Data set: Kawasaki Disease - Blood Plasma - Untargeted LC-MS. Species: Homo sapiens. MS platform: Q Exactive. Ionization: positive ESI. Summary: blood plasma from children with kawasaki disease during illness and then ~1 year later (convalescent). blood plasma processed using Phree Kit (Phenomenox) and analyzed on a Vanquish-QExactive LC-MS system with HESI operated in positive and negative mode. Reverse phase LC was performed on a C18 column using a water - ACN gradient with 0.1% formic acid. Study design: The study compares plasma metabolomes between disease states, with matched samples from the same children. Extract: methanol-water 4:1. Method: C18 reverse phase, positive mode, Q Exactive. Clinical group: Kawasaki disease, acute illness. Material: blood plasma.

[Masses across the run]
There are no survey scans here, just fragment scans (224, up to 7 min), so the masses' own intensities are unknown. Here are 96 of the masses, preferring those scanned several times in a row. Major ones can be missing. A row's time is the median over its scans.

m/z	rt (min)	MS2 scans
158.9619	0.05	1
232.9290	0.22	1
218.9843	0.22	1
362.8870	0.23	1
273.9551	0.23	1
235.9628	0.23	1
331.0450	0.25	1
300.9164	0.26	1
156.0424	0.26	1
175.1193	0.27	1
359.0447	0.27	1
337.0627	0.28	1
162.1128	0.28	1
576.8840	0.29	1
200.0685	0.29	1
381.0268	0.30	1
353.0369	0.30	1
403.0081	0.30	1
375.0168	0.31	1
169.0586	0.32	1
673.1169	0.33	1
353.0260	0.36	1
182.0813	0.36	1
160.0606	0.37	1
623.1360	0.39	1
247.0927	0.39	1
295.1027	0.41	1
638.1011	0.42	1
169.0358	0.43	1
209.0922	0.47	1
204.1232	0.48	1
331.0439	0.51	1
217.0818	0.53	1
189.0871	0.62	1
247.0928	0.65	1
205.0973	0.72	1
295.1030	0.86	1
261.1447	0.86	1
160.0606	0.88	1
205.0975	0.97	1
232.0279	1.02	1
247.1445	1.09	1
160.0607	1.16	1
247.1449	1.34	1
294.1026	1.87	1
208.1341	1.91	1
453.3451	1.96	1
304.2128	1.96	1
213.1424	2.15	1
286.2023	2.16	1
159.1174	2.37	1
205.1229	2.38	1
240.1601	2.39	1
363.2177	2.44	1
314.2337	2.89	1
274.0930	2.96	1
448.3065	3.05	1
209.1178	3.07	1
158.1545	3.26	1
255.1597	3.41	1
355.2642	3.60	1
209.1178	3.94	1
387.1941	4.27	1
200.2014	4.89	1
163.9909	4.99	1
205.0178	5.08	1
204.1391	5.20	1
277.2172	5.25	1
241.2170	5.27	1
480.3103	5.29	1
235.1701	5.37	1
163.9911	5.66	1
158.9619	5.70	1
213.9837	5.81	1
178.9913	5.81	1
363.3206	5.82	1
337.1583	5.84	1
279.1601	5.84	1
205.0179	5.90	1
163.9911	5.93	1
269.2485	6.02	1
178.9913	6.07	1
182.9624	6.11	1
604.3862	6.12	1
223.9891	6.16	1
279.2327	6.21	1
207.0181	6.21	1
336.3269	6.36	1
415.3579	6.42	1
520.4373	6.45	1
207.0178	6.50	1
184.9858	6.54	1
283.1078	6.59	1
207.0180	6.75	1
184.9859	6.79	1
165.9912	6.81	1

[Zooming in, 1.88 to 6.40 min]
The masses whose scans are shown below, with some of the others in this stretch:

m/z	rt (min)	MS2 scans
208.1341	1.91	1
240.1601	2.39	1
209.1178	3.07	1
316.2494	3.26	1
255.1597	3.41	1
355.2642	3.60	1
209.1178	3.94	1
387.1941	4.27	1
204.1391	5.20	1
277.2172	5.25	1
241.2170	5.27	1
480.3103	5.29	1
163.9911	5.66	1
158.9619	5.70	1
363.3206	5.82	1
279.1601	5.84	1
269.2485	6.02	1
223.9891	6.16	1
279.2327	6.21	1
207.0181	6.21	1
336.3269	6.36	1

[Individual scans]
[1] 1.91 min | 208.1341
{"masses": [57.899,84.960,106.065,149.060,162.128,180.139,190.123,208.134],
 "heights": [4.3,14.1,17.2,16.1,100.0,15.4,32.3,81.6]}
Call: The ion is C12H18NO2+. Class: Pyridines and derivatives.
Assigned peaks:
  106.065 C7H8N+
  149.060 C9H9O2+
  162.128 C11H16N+
  180.139 C11H18NO+
  190.123 C12H16NO+
  208.134 C12H18NO2+ (precursor)

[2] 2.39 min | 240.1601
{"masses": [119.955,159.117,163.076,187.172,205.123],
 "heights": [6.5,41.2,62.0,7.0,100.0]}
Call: The ion is C13H22NO3+.
Assigned peaks:
  159.117 C12H15+
  163.076 C10H11O2+
  205.123 C13H17O2+

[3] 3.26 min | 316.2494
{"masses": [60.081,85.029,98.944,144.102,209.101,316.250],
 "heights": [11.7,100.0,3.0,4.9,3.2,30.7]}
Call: The ion is C17H34NO4+. Class: Fatty Acyls.
Assigned peaks:
  60.081 C3H10N+
  85.029 C4H5O2+
  144.102 C7H14NO2+
  316.250 C17H34NO4+ (precursor)

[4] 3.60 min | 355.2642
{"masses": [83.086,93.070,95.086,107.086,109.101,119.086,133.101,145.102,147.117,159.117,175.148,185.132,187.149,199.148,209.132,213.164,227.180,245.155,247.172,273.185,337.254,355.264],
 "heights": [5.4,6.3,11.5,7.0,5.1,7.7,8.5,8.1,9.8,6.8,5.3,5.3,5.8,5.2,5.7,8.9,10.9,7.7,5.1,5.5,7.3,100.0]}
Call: The ion is C24H35O2+. Class: Steroids and steroid derivatives.
Assigned peaks:
  83.086 C6H11+
  93.070 C7H9+
  95.086 C7H11+
  107.086 C8H11+
  109.101 C8H13+
  119.086 C9H11+
  133.101 C10H13+
  145.102 C11H13+
  147.117 C11H15+
  159.117 C12H15+
  175.148 C13H19+
  185.132 C14H17+
  187.149 C14H19+
  199.148 C15H19+
  213.164 C16H21+
  227.180 C17H23+
  245.155 C16H21O2+
  273.185 C18H25O2+
  337.254 C24H33O+
  355.264 C24H35O2+ (precursor)

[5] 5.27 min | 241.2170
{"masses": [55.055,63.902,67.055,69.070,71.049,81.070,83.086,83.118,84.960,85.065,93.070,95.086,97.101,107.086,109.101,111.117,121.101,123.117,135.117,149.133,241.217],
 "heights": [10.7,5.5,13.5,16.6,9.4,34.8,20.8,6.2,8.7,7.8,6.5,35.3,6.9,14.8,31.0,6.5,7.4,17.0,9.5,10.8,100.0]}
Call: The ion is C15H29O2+.
Assigned peaks:
  55.055 C4H7+
  67.055 C5H7+
  69.070 C5H9+
  71.049 C4H7O+
  81.070 C6H9+
  83.086 C6H11+
  85.065 C5H9O+
  93.070 C7H9+
  95.086 C7H11+
  97.101 C7H13+
  107.086 C8H11+
  109.101 C8H13+
  111.117 C8H15+
  121.101 C9H13+
  123.117 C9H15+
  241.217 C15H29O2+ (precursor)

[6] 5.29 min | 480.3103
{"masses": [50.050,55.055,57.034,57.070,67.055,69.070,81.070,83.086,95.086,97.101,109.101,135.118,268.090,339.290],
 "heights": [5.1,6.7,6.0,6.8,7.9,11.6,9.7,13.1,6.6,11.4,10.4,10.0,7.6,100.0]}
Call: LPE 18:1, C23H46NO7P, [M+H]+; lysophosphatidylethanolamine by its class-specific fragments.
Assigned peaks:
  55.055 C4H7+
  57.034 C3H5O+
  57.070 C4H9+
  67.055 C5H7+
  69.070 C5H9+
  81.070 C6H9+
  83.086 C6H11+
  95.086 C7H11+
  97.101 C7H13+
  109.101 C8H13+
  135.118 C10H15+
  339.290 C21H39O3+

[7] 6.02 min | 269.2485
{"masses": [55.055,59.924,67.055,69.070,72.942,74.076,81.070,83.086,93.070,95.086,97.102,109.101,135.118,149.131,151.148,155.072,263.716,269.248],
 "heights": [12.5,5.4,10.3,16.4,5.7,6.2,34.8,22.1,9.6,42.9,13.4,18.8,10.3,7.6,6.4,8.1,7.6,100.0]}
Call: The ion is C17H33O2+.
Assigned peaks:
  55.055 C4H7+
  67.055 C5H7+
  69.070 C5H9+
  81.070 C6H9+
  83.086 C6H11+
  93.070 C7H9+
  95.086 C7H11+
  97.102 C7H13+
  109.101 C8H13+
  135.118 C10H15+
  151.148 C11H19+
  269.248 C17H33O2+ (precursor)

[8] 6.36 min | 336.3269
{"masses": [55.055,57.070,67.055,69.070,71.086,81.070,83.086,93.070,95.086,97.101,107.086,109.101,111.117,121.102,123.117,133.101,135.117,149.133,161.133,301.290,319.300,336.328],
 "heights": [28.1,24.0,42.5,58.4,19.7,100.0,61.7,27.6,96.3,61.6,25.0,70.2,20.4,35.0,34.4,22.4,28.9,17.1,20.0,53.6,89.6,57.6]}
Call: Ion C22H42NO+, likely [M+H]+ of C22H41NO; structure open.
Assigned peaks:
  55.055 C4H7+
  57.070 C4H9+
  67.055 C5H7+
  69.070 C5H9+
  71.086 C5H11+
  81.070 C6H9+
  83.086 C6H11+
  93.070 C7H9+
  95.086 C7H11+
  97.101 C7H13+
  107.086 C8H11+
  109.101 C8H13+
  111.117 C8H15+
  121.102 C9H13+
  123.117 C9H15+
  133.101 C10H13+
  135.117 C10H15+
  149.133 C11H17+
  161.133 C12H17+
  301.290 C22H37+
  319.300 C22H39O+
  336.328 C22H42NO+ (precursor)

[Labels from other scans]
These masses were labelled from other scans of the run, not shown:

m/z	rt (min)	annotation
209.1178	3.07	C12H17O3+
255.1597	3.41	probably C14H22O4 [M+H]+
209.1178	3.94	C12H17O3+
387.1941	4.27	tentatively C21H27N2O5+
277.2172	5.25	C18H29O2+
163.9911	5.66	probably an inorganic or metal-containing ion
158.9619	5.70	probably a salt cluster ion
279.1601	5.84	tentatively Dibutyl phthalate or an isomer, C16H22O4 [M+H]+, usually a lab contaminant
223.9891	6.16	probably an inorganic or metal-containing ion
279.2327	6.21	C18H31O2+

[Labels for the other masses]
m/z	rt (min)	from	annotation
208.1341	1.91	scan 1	C12H18NO2+
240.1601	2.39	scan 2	C13H22NO3+
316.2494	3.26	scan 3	C17H34NO4+
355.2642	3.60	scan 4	C24H35O2+
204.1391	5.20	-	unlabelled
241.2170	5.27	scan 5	C15H29O2+
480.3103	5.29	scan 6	LPE 18:1, C23H46NO7P [M+H]+
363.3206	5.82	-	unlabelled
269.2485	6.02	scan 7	C17H33O2+
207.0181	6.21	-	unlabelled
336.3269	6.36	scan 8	probably C22H41NO [M+H]+